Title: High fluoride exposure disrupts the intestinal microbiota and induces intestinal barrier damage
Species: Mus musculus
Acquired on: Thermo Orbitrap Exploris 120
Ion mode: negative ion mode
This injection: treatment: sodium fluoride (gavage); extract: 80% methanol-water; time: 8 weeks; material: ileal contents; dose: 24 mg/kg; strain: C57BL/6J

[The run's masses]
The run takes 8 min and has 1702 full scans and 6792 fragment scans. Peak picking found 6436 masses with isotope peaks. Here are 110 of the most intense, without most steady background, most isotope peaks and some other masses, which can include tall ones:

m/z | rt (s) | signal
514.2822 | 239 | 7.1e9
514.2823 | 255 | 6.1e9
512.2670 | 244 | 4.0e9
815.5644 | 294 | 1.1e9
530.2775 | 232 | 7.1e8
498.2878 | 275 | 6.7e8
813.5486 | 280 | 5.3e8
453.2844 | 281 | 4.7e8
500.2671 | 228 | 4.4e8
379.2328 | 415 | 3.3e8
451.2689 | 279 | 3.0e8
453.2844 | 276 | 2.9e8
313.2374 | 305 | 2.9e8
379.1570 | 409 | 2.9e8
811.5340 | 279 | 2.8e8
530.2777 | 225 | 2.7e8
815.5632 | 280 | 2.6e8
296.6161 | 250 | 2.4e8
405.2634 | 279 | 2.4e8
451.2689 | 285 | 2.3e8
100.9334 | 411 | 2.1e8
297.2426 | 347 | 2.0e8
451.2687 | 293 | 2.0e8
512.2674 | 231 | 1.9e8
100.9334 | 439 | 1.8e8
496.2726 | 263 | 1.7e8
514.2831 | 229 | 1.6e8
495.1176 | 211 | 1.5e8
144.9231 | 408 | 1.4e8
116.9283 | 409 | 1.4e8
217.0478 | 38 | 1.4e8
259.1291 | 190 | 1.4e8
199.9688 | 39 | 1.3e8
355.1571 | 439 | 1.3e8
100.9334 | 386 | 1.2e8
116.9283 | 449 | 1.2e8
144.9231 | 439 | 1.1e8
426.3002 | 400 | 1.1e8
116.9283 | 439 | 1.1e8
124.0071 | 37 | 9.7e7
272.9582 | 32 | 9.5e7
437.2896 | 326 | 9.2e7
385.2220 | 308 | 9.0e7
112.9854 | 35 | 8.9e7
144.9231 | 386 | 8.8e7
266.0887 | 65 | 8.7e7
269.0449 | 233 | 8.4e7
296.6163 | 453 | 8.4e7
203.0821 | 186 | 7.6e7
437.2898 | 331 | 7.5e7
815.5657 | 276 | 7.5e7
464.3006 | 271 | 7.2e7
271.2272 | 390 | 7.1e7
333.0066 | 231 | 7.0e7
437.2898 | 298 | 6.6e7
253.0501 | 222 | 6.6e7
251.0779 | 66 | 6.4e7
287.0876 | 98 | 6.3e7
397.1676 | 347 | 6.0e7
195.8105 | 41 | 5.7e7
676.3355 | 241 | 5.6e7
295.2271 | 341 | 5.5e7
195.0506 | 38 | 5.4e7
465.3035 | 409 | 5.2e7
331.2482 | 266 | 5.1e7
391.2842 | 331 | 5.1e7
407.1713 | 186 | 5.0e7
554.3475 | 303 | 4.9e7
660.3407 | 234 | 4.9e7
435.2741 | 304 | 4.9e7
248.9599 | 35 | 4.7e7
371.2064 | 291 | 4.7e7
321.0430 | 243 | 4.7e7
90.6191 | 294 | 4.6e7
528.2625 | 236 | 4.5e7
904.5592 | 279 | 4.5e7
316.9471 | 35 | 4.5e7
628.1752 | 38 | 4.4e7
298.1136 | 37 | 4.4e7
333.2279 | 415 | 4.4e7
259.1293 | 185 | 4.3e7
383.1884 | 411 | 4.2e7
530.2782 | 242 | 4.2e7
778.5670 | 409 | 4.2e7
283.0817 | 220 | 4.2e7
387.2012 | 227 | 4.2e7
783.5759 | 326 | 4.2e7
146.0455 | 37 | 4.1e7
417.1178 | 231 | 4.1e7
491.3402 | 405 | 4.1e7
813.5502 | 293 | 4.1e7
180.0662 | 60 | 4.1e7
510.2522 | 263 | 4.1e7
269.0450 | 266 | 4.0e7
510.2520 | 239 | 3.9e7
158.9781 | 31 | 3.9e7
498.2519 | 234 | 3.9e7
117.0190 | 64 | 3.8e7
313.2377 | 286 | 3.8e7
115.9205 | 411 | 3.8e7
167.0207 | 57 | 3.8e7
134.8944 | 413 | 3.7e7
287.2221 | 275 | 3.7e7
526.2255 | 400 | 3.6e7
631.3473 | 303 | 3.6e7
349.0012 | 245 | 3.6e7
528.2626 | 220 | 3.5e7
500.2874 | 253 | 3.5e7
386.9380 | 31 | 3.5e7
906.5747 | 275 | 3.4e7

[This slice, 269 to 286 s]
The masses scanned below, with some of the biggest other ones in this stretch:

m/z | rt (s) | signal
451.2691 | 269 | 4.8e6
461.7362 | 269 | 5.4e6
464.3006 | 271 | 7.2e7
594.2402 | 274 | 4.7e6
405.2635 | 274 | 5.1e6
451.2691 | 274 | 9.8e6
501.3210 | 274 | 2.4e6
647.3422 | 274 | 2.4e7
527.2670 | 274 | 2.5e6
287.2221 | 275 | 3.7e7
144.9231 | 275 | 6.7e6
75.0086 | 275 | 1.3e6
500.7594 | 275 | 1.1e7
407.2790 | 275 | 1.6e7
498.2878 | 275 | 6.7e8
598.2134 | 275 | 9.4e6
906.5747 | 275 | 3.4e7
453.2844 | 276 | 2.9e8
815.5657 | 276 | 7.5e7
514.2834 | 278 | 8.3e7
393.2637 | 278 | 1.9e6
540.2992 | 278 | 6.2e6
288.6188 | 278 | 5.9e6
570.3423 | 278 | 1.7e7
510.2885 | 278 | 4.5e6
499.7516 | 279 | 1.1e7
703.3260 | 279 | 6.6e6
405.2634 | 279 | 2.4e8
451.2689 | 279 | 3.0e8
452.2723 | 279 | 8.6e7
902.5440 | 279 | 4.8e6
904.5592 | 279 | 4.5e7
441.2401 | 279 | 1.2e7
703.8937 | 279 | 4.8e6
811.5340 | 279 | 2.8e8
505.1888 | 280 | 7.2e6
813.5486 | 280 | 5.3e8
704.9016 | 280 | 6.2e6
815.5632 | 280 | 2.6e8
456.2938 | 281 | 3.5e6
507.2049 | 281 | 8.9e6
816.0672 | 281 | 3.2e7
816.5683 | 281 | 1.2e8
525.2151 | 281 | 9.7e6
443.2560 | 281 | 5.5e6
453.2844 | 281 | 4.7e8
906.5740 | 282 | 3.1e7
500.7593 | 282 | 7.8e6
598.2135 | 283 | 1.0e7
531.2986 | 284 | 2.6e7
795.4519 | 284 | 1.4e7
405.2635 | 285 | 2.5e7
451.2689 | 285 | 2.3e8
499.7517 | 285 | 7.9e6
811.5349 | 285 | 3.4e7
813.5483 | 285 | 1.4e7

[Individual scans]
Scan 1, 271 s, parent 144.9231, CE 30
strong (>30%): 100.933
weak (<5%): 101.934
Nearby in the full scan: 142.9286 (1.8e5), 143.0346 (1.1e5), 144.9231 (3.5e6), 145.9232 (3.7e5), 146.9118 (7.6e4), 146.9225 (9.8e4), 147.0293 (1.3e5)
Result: Reads as inorganic or metal-containing ion. A better scan would help confirm this.

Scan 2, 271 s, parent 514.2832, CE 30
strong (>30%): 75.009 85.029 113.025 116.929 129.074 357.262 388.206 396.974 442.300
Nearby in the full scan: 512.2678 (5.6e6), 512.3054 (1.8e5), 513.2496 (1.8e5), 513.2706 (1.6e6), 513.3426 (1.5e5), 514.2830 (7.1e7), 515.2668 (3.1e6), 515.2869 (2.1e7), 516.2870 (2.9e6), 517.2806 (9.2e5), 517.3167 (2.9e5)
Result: Ion formula probably C26H44NO7S-. May be an in-source fragment.
Annotated peaks:
  75.009 C2H3O3-
  85.029 C4H5O2-
  113.025 C5H5O3-
  129.074 C7H13S-
  357.262 C24H37S-
  442.300 C24H44NO4S-

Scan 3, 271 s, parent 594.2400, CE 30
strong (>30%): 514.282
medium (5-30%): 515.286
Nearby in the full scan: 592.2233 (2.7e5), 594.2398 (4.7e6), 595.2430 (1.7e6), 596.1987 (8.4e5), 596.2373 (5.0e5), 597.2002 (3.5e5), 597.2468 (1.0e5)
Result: Ion C26H44NO10S2-, likely [M-H]- of C26H45NO10S2; structure open. Class: Steroids and steroid derivatives.
Ranked candidates for C26H45NO10S2 [M-H]-:
  CC(CCC(=O)NCCS(=O)(=O)O)C1CCC2C3C(OS(=O)(=O)O)CC4CC(O)CCC4(C)C3CC(O)C12C, p=0.12
  CC(CCC(=O)NCCS(=O)(=O)O)C1CCC2C3C(OS(=O)(=O)O)C(O)C4CC(O)CCC4(C)C3CCC12C, p=0.10
  3-Sulfocholyltaurine, CC(CCC(=O)NCCS(=O)(=O)O)C1CCC2C3C(O)CC4CC(OS(=O)(=O)O)CCC4(C)C3CC(O)C12C, p=0.10
  none of these, p=0.68
Annotated peaks:
  514.282 C26H44NO7S-

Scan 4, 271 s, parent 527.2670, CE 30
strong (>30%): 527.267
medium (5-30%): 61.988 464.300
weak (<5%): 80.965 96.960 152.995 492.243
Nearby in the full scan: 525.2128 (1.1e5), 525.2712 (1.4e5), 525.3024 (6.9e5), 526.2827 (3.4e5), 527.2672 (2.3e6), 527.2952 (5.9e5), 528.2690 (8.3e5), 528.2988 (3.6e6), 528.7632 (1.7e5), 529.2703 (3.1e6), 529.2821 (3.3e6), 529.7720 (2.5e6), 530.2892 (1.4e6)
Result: Ion formula probably C27H43O8S-. This ion alone may not settle the call.

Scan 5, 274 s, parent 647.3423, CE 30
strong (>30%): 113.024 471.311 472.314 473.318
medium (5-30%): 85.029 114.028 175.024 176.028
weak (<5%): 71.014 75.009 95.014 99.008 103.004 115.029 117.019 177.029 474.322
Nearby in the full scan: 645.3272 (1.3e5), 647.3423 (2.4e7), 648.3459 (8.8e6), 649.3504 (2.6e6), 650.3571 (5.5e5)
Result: Ion formula C35H51O11-; adduct and structure open. Some main peaks are unassigned, so the spectrum may be mixed.

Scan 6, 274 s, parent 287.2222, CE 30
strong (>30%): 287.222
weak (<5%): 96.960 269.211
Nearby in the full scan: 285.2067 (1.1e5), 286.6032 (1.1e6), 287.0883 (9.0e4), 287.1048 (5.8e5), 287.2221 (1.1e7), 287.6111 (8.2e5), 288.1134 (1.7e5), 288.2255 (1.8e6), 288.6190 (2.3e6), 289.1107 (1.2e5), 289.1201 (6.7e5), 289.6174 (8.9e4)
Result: Ion formula probably C16H31O4-.

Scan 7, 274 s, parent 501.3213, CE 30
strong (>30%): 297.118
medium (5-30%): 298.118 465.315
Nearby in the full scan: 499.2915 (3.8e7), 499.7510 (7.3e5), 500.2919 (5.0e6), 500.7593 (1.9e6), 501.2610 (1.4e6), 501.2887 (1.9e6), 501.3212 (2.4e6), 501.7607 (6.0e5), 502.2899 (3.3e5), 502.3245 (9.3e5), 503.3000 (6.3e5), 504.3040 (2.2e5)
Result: Ion formula probably C30H45O6-. A better scan would help confirm this. The spectrum may be mixed.

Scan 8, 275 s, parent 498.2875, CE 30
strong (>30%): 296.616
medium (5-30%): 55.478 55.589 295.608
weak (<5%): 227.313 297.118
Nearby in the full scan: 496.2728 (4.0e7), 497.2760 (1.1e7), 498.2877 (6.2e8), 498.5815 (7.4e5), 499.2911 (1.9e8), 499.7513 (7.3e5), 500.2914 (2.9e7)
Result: Ion formula probably C26H44NO6S-. A better scan would help confirm this. Some main peaks are unassigned, so the spectrum may be mixed.

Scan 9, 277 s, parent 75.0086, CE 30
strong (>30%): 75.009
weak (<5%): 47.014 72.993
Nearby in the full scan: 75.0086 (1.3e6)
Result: Ion formula C2H3O3-; adduct and structure open. A better scan would help confirm this.

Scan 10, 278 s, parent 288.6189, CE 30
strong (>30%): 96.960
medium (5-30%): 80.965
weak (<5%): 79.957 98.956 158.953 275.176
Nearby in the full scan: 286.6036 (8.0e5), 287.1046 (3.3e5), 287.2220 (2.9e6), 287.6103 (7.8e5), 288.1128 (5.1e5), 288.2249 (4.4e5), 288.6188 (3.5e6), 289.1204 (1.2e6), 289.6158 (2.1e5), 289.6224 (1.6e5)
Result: Reads as inorganic or metal-containing ion.

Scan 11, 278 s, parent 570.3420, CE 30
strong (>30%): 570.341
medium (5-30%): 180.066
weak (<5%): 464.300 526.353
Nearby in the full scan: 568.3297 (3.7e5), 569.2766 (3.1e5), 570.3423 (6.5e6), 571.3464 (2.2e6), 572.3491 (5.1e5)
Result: Likely Tyr-CA, CC(CCC(=O)NC(Cc1ccc(O)cc1)C(=O)O)C1CCC2C3C(O)CC4CC(O)CCC4(C)C3CC(O)C12C or a close isomer (C33H49NO7, [M-H]-). Class: Steroids and steroid derivatives.
Ranked candidates for C33H49NO7 [M-H]-:
  Tyr-CA, CC(CCC(=O)NC(Cc1ccc(O)cc1)C(=O)O)C1CCC2C3C(O)CC4CC(O)CCC4(C)C3CC(O)C12C, p=0.10
  Tyr-aMCA, CC(CCC(=O)NC(Cc1ccc(O)cc1)C(=O)O)C1CCC2C3C(O)C(O)C4CC(O)CCC4(C)C3CCC12C (in silico), p=0.05
  CC(CCC(=O)NC(Cc1ccc(O)cc1)C(=O)O)C1C(O)CC2C3C(O)CC4CC(O)CCC4(C)C3CCC21C (in silico), p=0.03
  none of these, p=0.82
Annotated peaks:
  180.066 C9H10NO3-
  464.300 C26H42NO6-
  526.353 C32H48NO5-
  570.341 C33H48NO7- (precursor)

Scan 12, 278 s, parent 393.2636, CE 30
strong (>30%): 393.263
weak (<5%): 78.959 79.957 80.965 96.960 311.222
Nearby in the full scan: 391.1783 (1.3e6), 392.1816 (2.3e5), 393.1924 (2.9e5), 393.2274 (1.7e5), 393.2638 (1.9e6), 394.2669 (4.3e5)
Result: Ion formula probably C23H37O5-.

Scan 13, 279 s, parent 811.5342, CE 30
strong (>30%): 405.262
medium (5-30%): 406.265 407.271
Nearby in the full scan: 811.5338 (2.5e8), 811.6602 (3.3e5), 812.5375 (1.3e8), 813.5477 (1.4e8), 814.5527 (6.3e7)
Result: Ion formula probably C48H75O10-.

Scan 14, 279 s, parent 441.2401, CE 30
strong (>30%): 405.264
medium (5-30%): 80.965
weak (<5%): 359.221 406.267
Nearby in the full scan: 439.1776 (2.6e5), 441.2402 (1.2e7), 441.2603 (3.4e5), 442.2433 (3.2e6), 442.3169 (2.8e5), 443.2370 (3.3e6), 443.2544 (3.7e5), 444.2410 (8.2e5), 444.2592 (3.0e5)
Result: Ion C24H38ClO5-, likely [M+Cl]- of C24H38O5; structure open.
Ranked candidates for C24H38O5 [M+Cl]-:
  3-Dehydrocholic acid, CC(CCC(=O)O)C1CCC2C3C(O)CC4CC(=O)CCC4(C)C3CC(O)C12C, p=0.20
  none of these, p=0.80
Annotated peaks:
  405.264 C24H37O5-

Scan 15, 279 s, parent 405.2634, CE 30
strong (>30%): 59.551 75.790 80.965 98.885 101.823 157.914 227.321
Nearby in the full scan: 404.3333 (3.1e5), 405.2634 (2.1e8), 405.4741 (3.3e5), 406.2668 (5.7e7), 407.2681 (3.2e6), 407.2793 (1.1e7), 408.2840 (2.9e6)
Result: Appears at about the same time as scan 14, and together they fit one molecule, C24H38O5, as [M+Cl]- there and [M-H]- here. The ion is then C24H37O5-.

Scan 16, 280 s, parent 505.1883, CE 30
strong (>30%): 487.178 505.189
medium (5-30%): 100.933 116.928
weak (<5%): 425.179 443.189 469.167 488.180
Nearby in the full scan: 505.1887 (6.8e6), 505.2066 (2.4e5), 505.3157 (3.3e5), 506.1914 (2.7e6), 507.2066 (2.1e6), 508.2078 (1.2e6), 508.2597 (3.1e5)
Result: Losses from the precursor: H2O to 487.178. Candidate ion formulas, none certain: C29H30ClN2O4- 0.20.

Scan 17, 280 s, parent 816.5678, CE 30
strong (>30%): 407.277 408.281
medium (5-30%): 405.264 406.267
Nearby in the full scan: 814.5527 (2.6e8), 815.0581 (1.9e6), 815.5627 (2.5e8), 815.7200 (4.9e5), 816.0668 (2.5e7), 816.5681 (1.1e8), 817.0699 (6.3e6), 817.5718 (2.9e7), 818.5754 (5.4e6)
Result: Ion formula C48H79O10-; adduct and structure open. The selected precursor is its M+1 isotope peak.

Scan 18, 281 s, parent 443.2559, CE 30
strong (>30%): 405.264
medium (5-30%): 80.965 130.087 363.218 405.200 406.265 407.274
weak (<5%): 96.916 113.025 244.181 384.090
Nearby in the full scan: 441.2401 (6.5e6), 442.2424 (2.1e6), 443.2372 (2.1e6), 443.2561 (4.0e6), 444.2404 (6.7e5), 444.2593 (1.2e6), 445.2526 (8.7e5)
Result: Ion formula C24H40ClO5-; adduct and structure open. A better scan would help confirm this. Some main peaks are unassigned, so the spectrum may be mixed.

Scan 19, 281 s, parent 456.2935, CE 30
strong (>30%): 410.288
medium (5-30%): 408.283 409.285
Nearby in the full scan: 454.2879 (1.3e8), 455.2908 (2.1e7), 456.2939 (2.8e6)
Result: Losses from the precursor: CH2O2 to 410.288. Candidate ion formulas, none certain: C28H42NO2S- 0.08.

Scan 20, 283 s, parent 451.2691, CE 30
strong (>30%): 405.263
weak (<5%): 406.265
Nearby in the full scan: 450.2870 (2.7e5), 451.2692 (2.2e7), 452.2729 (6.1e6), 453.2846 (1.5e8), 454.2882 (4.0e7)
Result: Appears at about the same time as scan 14, and together they fit one molecule, C24H38O5, as [M+Cl]- there and [M+HCOO]- here. So this ion is probably C25H39O7-.
Annotated peaks:
  405.263 C24H37O5-

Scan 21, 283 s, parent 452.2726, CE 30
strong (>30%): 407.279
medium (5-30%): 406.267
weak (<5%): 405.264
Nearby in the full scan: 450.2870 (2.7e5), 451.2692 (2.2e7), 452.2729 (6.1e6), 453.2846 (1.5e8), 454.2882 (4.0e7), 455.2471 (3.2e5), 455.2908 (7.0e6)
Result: Ion formula C25H39O7-; adduct and structure open. Class: Steroids and steroid derivatives. The selected precursor is its M+1 isotope peak.

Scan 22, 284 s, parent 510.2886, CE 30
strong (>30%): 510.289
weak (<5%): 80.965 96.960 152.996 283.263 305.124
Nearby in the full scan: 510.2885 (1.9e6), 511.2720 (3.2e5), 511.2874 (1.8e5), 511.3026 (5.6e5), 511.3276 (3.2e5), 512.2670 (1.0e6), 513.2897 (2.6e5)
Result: Candidate ion formulas, none certain: C27H44NO6S- 0.49.

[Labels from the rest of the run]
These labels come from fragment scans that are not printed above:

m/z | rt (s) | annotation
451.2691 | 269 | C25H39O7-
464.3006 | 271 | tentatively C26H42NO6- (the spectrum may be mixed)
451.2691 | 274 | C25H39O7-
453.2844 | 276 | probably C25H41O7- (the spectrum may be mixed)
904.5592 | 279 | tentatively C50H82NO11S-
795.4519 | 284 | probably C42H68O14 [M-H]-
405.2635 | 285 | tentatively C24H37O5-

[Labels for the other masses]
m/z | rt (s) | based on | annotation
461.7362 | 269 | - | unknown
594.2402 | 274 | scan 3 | probably C26H45NO10S2 [M-H]-
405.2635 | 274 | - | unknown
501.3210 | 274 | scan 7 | tentatively C30H45O6- (the spectrum may be mixed)
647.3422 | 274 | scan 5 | probably C35H51O11- (the spectrum may be mixed)
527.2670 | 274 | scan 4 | tentatively C27H43O8S-
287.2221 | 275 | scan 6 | tentatively C16H31O4-
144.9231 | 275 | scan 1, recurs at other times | probably an inorganic or metal-containing ion (perhaps background, or a peak's tail)
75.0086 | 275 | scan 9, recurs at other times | probably C2H3O3- (perhaps background, or a peak's tail)
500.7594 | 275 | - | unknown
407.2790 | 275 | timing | probably [M-H]- of the molecule that gives 453.2844 (C24H40O5)
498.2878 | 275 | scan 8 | tentatively C26H44NO6S- (the spectrum may be mixed)
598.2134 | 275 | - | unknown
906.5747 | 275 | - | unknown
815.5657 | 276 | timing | probably [2M-H]- of the molecule that gives 453.2844 (C24H40O5)
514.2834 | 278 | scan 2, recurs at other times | tentatively C26H44NO7S- (perhaps background, or a peak's tail)
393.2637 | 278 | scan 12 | tentatively C23H37O5-
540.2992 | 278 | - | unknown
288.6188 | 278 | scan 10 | probably an inorganic or metal-containing ion
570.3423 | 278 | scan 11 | likely Tyr-CA or an isomer, C33H49NO7 [M-H]-
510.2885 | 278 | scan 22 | unknown
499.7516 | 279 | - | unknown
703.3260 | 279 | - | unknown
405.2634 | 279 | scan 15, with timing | probably [M-H]- of the molecule that gives 441.2401 (C24H38O5)
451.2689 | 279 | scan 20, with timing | probably [M+HCOO]- of the molecule that gives 441.2401 (C24H38O5)
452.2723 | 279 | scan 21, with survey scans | probably an isotope peak of 451.2689
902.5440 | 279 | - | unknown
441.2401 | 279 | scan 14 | probably C24H38O5 [M+Cl]-
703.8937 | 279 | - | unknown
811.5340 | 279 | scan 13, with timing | probably [2M-H]- of the molecule that gives 441.2401 (C24H38O5)
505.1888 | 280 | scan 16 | unknown
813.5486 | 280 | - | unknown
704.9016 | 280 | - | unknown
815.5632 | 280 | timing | probably [2M-H]- of the molecule that gives 443.2560 (C24H40O5)
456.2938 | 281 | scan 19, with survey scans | probably an isotope peak of 453.2844
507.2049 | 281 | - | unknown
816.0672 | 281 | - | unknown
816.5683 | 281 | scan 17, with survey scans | probably an isotope peak of 815.5632
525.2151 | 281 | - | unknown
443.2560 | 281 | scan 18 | probably C24H40ClO5- (the spectrum may be mixed), which with 453.2844 and 815.5632 fits [M+Cl]- of C24H40O5
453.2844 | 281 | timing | probably [M+HCOO]- of the molecule that gives 443.2560 (C24H40O5)
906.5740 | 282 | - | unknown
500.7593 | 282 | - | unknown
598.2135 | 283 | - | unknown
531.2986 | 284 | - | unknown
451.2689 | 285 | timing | probably [M+HCOO]- of the molecule that gives 405.2635 (tentatively C24H38O5)
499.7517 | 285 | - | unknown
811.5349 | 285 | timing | probably [2M-H]- of the molecule that gives 405.2635 (tentatively C24H38O5)
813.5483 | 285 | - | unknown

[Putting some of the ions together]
- At 276 s, 3 masses probably come from one molecule, C24H40O5: 453.2844 [M+HCOO]-, 407.2790 [M-H]- and 815.5657 [2M-H]-.
- At 279 s, 4 masses probably come from one molecule, C24H38O5: 441.2401 [M+Cl]-, 405.2634 [M-H]-, 451.2689 [M+HCOO]- and 811.5340 [2M-H]-.
- At 281 s, 3 masses probably come from one molecule, C24H40O5: 443.2560 [M+Cl]-, 453.2844 [M+HCOO]- and 815.5632 [2M-H]-.
- At 285 s, 3 masses probably come from one molecule, C24H38O5: 405.2635 [M-H]-, 451.2689 [M+HCOO]- and 811.5349 [2M-H]-.